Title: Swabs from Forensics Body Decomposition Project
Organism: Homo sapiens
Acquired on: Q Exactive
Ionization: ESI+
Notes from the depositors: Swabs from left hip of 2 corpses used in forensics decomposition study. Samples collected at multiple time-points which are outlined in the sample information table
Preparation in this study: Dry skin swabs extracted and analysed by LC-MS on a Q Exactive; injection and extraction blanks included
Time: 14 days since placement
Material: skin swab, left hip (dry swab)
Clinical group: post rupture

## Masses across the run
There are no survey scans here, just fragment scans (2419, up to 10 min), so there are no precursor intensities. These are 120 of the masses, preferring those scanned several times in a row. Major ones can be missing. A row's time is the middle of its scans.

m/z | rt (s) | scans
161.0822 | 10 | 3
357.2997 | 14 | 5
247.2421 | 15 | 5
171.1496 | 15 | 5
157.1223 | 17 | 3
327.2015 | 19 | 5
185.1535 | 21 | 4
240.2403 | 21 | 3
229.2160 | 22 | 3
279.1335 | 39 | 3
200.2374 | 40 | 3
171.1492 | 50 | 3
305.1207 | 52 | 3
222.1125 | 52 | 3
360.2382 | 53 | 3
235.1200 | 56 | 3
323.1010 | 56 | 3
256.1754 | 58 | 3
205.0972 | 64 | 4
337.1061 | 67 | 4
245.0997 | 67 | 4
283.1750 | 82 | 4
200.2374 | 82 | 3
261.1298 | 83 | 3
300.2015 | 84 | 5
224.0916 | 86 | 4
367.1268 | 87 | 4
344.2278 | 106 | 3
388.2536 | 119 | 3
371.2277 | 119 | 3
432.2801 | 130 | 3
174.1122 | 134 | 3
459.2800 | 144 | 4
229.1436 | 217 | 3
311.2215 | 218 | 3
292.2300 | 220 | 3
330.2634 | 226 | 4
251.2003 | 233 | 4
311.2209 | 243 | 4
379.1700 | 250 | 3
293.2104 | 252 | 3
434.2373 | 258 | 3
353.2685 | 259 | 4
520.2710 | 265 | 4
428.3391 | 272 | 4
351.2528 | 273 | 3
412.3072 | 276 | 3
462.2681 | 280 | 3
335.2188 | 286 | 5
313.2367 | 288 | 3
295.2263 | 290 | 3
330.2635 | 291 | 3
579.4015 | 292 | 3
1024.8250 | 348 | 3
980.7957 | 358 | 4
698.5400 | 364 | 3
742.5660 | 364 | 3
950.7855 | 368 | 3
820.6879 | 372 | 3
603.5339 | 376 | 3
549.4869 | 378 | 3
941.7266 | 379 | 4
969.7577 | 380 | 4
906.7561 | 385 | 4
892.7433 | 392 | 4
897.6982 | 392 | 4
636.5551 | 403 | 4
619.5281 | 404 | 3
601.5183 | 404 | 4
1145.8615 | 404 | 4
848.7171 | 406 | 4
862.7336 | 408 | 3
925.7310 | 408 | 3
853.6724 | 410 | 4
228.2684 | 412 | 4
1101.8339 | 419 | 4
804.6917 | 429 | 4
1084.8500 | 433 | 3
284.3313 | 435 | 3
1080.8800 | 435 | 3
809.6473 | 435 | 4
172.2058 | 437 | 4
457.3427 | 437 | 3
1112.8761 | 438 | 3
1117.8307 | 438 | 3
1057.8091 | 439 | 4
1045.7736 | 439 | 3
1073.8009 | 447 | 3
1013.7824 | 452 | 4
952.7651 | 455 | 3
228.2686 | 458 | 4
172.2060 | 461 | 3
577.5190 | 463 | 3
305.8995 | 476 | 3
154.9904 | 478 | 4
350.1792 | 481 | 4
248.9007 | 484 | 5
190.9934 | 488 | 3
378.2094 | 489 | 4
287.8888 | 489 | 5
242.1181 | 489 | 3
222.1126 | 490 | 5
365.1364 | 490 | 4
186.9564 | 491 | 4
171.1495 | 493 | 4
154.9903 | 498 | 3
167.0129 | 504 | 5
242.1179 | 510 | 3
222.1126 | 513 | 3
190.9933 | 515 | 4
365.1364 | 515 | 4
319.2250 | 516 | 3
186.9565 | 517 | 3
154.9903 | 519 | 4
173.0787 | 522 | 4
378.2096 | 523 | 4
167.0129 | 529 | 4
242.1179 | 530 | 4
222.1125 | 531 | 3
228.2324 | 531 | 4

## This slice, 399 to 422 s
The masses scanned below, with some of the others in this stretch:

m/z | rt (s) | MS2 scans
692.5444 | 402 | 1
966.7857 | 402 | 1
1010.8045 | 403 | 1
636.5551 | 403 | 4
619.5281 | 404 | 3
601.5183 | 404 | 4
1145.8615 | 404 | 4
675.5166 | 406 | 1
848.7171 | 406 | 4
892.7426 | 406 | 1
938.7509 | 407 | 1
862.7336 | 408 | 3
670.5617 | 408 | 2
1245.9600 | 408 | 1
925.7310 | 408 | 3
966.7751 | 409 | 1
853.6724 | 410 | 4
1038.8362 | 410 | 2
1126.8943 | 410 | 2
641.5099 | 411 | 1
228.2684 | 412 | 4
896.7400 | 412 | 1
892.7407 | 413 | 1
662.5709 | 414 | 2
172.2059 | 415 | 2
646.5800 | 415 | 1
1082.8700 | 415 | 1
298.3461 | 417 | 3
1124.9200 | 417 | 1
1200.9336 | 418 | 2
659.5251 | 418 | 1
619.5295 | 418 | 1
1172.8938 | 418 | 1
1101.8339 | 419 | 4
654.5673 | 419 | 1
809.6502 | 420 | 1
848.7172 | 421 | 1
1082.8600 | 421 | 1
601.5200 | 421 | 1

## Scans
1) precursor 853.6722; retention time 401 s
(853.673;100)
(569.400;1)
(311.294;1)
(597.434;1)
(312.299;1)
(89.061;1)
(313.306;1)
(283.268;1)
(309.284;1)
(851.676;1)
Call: Best ion formula, uncertain: C48H94NaO10+. A better scan would help confirm this.

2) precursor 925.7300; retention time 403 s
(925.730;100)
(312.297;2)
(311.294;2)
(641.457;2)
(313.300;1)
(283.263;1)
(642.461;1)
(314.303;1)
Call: Best ion formula, uncertain: C52H102NaO11+.

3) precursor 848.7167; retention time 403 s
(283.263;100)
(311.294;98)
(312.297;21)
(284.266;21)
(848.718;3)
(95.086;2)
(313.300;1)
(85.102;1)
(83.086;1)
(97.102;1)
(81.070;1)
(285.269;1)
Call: [M+NH4]+ of C48H94O10; probably CCCCCCCCCCCCCCCCCC(=O)OCCOCCOCCOCCOCCOCCOCCOC(=O)CCCCCCCCCCCCCCC or a near isomer. Estimated probability 0.75. Likely class: Glycerolipids.
Assigned peaks:
  283.263: C18H35O2+
  311.294: C20H39O2+
  848.718: C48H98NO10+ precursor

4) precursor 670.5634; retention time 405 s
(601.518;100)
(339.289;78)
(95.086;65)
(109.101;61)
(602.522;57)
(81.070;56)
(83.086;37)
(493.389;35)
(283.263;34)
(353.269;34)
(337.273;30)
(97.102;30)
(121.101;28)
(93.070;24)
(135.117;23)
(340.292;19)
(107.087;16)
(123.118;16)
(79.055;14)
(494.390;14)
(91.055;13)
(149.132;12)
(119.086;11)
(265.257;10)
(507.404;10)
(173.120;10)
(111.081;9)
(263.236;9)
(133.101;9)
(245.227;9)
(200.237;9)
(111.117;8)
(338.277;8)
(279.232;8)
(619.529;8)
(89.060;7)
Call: Composition C39H76NO7+; not identified further. Estimated probability 0.91.
Assigned peaks:
  79.055: C6H7+
  81.070: C6H9+
  83.086: C6H11+
  91.055: C7H7+
  93.070: C7H9+
  95.086: C7H11+
  97.102: C7H13+
  109.101: C8H13+
  111.081: C7H11O+
  111.117: C8H15+
  119.086: C9H11+
  135.117: C10H15+
  149.132: C11H17+
  200.237: C13H30N+
  245.227: C18H29+
  263.236: C18H31O+
  279.232: C18H31O2+
  283.263: C18H35O2+
  337.273: C21H37O3+
  339.289: C21H39O3+
  353.269: C21H37O4+

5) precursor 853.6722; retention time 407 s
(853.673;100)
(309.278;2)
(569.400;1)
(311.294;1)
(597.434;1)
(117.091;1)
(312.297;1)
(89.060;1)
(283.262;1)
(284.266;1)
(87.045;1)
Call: Comes out with scan 3, and the two masses fit one molecule, C48H94O10, as [M+NH4]+ there and [M+Na]+ here. Tentatively CCCCCCCCCCCCCCCCCC(=O)OCCOCCOCCOCCOCCOCCOCCOC(=O)CCCCCCCCCCCCCCC or a related isomer (C48H94O10, [M+Na]+). Estimated probability 0.59. Likely class: Glycerolipids. A better scan would help confirm this.
Assigned peaks:
  87.045: C4H7O2+
  117.091: C6H13O2+
  311.294: C20H39O2+
  597.434: C32H62NaO8+
  853.673: C48H94NaO10+ precursor

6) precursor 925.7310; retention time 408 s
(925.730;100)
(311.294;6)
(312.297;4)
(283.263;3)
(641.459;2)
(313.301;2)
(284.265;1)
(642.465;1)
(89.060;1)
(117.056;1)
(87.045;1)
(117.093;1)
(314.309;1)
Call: By mass alone: 89.060 C4H9O2+, 87.045 C4H7O2+.

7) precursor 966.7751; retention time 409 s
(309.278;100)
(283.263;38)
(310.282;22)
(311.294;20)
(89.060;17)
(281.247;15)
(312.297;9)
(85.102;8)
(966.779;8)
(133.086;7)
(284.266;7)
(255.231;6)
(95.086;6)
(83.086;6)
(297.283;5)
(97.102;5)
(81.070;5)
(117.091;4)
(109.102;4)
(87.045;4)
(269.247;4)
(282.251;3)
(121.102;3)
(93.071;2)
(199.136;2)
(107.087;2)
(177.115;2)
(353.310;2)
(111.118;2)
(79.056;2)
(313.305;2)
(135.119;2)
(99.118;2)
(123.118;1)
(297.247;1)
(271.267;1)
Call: By mass alone: 97.102 C7H13+, 95.086 C7H11+, 89.060 C4H9O2+, 85.102 C6H13+, 83.086 C6H11+.

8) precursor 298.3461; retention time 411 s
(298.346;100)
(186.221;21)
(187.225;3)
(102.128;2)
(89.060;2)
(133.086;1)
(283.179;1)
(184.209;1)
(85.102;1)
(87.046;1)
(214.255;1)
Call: Tentative formulas, best first: C20H44N+, score 0.64. If C20H44N+: peaks explained: 186.221 C12H28N+, 102.128 C6H16N+.

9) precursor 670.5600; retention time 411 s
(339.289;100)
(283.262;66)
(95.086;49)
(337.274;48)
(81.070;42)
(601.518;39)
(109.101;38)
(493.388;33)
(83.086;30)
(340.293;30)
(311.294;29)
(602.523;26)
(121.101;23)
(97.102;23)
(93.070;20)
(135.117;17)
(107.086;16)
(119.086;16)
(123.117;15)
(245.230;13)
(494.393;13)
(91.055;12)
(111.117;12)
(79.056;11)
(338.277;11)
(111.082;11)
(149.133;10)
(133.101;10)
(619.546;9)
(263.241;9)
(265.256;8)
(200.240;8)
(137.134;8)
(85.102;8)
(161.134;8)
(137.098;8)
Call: Best ion formula, uncertain: C39H76NO7+.
Assigned peaks:
  81.070: C6H9+
  83.086: C6H11+
  91.055: C7H7+
  93.070: C7H9+
  95.086: C7H11+
  97.102: C7H13+
  107.086: C8H11+
  109.101: C8H13+
  111.117: C8H15+
  119.086: C9H11+
  123.117: C9H15+
  135.117: C10H15+
  149.133: C11H17+
  283.262: C18H35O2+
  311.294: C20H39O2+
  337.274: C21H37O3+
  339.289: C21H39O3+

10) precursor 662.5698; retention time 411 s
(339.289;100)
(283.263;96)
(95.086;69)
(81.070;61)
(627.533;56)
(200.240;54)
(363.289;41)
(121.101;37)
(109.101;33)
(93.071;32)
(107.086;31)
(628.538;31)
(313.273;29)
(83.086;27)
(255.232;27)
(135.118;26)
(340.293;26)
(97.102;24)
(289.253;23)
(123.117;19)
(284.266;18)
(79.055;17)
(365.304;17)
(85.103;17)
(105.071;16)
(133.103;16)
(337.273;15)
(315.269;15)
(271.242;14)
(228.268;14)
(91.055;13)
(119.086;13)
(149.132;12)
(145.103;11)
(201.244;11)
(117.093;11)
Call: Level 3: DG 38:4 | C41H72O5 | [M+NH4]+.
Assigned peaks:
  79.055: C6H7+
  81.070: C6H9+
  83.086: C6H11+
  91.055: C7H7+
  95.086: C7H11+
  97.102: C7H13+
  107.086: C8H11+
  109.101: C8H13+
  119.086: C9H11+
  123.117: C9H15+
  149.132: C11H17+
  228.268: C15H34N+
  255.232: C16H31O2+
  271.242: C20H31+
  283.263: C18H35O2+
  289.253: C20H33O+
  313.273: C19H37O3+
  315.269: C22H35O+
  337.273: C21H37O3+
  339.289: C21H39O3+
  363.289: C23H39O3+
  365.304: C23H41O3+
  627.533: C41H71O4+

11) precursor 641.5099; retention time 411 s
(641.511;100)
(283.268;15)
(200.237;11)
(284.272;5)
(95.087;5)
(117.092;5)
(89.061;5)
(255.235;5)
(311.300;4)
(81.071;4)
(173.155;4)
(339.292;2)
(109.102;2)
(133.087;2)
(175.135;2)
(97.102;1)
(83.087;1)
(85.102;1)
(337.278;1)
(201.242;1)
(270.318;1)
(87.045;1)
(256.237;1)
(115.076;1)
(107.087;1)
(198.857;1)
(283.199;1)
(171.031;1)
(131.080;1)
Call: Composition C39H70NaO5+; not identified further. This ion alone may not settle the call.

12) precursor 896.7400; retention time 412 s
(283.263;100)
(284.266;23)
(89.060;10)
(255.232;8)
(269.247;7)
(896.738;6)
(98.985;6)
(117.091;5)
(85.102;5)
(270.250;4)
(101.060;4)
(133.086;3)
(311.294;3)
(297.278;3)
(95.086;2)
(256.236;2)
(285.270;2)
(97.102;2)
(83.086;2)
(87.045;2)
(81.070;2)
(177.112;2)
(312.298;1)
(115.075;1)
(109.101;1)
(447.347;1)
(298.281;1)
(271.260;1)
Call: Tentatively CCCCCCCCCCCCCCCC(=O)OCCOCCOCCOCCOCCOCCOCCOCCOCCOCCOCCCCCCCCCCCCC or a related isomer (C49H98O12, [M+NH4]+). Estimated probability 0.68.
Assigned peaks:
  85.102: C6H13+
  117.091: C6H13O2+
  255.232: C16H31O2+
  269.247: C17H33O2+
  283.263: C18H35O2+
  896.738: C49H102NO12+ precursor

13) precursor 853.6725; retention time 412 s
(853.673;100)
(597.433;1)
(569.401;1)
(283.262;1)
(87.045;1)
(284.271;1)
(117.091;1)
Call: Elutes with scan 3, and the two masses fit one molecule, C48H94O10, as [M+NH4]+ there and [M+Na]+ here. Tentatively CCCCCCCCCCCCCCCCCC(=O)OCCOCCOCCOCCOCCOCCOCCOC(=O)CCCCCCCCCCCCCCC or a related isomer (C48H94O10, [M+Na]+). Estimated probability 0.61. Likely class: Glycerolipids.
Assigned peaks:
  87.045: C4H7O2+
  117.091: C6H13O2+
  283.262: C18H35O2+
  569.401: C30H58NaO8+
  597.433: C32H62NaO8+
  853.673: C48H94NaO10+ precursor

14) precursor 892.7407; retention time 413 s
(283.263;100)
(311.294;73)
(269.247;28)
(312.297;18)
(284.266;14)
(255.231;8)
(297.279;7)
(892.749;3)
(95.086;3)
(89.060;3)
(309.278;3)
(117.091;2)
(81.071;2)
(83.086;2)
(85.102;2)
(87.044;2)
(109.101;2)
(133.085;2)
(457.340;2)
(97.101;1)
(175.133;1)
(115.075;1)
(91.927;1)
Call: [M+NH4]+ of C50H98O11; probably CCCCCCCCCCCCCCCCCC(=O)OCCOCCOCCOCCOCCOCCOCCOCCOC(=O)CCCCCCCCCCCCCCC or a near isomer. Estimated probability 0.73. Likely class: Glycerolipids.
Assigned peaks:
  255.231: C16H31O2+
  269.247: C17H33O2+
  283.263: C18H35O2+
  297.279: C19H37O2+
  311.294: C20H39O2+
  892.749: C50H102NO11+ precursor

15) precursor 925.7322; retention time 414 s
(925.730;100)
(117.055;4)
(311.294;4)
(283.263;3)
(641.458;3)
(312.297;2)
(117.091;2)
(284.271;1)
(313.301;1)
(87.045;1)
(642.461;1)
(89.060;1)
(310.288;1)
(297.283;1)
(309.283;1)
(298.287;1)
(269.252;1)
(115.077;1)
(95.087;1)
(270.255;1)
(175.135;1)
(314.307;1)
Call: By mass alone: 117.091 C6H13O2+, 117.055 C5H9O3+, 89.060 C4H9O2+, 87.045 C4H7O2+.

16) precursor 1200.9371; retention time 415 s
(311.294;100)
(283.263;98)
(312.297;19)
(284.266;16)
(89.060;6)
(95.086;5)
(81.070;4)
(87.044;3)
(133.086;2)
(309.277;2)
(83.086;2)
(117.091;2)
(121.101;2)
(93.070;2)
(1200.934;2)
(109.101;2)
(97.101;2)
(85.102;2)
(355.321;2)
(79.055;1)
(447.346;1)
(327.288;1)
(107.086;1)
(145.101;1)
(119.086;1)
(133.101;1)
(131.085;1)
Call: By mass alone: 95.086 C7H11+, 89.060 C4H9O2+.

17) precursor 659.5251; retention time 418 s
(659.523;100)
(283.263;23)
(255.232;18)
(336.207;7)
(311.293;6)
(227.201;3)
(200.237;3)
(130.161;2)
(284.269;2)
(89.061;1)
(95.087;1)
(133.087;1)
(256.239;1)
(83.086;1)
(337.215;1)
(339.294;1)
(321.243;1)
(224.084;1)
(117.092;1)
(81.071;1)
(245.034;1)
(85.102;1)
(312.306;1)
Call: Best ion formula, uncertain: C39H72NaO6+. A better scan would help confirm this. Estimated probability 0.54.
Assigned peaks:
  95.087: C7H11+
  227.201: C14H27O2+
  255.232: C16H31O2+
  283.263: C18H35O2+
  311.293: C20H39O2+
  659.523: C39H72NaO6+ precursor

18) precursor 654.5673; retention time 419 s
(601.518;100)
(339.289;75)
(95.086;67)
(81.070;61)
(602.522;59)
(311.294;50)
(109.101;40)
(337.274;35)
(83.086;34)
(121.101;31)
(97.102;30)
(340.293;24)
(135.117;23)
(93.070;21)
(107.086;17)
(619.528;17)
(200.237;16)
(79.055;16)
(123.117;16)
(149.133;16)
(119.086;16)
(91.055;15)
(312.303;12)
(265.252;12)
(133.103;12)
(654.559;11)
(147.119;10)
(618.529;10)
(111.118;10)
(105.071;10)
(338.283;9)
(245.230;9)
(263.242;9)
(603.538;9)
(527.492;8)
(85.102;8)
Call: Best ion formula, uncertain: C39H76NO6+. This ion alone may not settle the call. Estimated probability 0.52.
Assigned peaks:
  79.055: C6H7+
  81.070: C6H9+
  83.086: C6H11+
  91.055: C7H7+
  93.070: C7H9+
  95.086: C7H11+
  97.102: C7H13+
  107.086: C8H11+
  109.101: C8H13+
  119.086: C9H11+
  123.117: C9H15+
  135.117: C10H15+
  149.133: C11H17+
  200.237: C13H30N+
  265.252: C18H33O+
  311.294: C20H39O2+
  337.274: C21H37O3+
  339.289: C21H39O3+
  601.518: C39H69O4+
  619.528: C39H71O5+

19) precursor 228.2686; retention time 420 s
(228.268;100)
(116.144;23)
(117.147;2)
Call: Composition C15H34N+; not identified further. Estimated probability 1.00. Likely class: Organonitrogen compounds.
Assigned peaks:
  116.144: C7H18N+
  228.268: C15H34N+ precursor

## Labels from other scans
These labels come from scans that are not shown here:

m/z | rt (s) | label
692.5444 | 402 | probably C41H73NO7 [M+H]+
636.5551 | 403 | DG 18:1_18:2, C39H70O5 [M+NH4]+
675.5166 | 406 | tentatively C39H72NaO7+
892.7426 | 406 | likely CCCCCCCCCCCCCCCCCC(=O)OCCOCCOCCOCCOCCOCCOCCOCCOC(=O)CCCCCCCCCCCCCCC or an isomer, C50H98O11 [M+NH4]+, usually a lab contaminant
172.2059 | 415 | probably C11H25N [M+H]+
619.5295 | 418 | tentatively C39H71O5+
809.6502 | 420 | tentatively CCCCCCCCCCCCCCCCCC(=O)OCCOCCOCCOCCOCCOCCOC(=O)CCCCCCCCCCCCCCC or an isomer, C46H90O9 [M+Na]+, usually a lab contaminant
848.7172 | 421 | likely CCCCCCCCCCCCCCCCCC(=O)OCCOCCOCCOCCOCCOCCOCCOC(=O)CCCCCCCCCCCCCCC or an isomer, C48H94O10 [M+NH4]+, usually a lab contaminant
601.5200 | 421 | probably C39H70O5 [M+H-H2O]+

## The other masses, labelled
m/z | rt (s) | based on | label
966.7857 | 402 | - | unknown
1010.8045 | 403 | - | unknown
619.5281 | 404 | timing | probably [M+H]+ of the molecule that gives 636.5551 (DG 18:1_18:2)
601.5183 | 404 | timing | probably [M+H-H2O]+ of the molecule that gives 636.5551 (DG 18:1_18:2)
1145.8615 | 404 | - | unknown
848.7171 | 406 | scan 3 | likely CCCCCCCCCCCCCCCCCC(=O)OCCOCCOCCOCCOCCOCCOCCOC(=O)CCCCCCCCCCCCCCC or an isomer, C48H94O10 [M+NH4]+, usually a lab contaminant
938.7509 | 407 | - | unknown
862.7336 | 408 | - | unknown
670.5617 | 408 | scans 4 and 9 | C39H76NO7+
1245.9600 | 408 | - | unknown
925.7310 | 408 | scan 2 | tentatively C52H102NaO11+
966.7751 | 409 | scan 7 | unknown
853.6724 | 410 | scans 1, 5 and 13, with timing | probably [M+Na]+ of the molecule that gives 848.7171 (C48H94O10), usually a lab contaminant
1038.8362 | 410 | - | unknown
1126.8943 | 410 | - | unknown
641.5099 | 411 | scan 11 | probably C39H70NaO5+
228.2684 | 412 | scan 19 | C15H34N+
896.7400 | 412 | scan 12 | tentatively CCCCCCCCCCCCCCCC(=O)OCCOCCOCCOCCOCCOCCOCCOCCOCCOCCOCCCCCCCCCCCCC or an isomer, C49H98O12 [M+NH4]+, usually a lab contaminant
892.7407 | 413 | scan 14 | likely CCCCCCCCCCCCCCCCCC(=O)OCCOCCOCCOCCOCCOCCOCCOCCOC(=O)CCCCCCCCCCCCCCC or an isomer, C50H98O11 [M+NH4]+, usually a lab contaminant
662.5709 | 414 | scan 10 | DG 38:4, C41H72O5 [M+NH4]+
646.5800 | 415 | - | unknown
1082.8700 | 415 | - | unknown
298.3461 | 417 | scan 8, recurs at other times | unknown (perhaps background, or a peak's tail)
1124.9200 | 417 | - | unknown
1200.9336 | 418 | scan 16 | unknown
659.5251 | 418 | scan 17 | tentatively C39H72NaO6+
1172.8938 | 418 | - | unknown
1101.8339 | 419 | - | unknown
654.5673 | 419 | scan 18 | tentatively C39H76NO6+
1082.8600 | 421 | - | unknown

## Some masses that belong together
- At 403 s, 3 masses probably come from one molecule, DG 18:1_18:2 (C39H70O5): 636.5551 [M+NH4]+, 619.5281 [M+H]+ and 601.5183 [M+H-H2O]+.
- At 406 s, 2 masses probably come from one molecule, likely CCCCCCCCCCCCCCCCCC(=O)OCCOCCOCCOCCOCCOCCOCCOC(=O)CCCCCCCCCCCCCCC or an isomer (C48H94O10), usually a lab contaminant: 848.7171 [M+NH4]+ and 853.6724 [M+Na]+.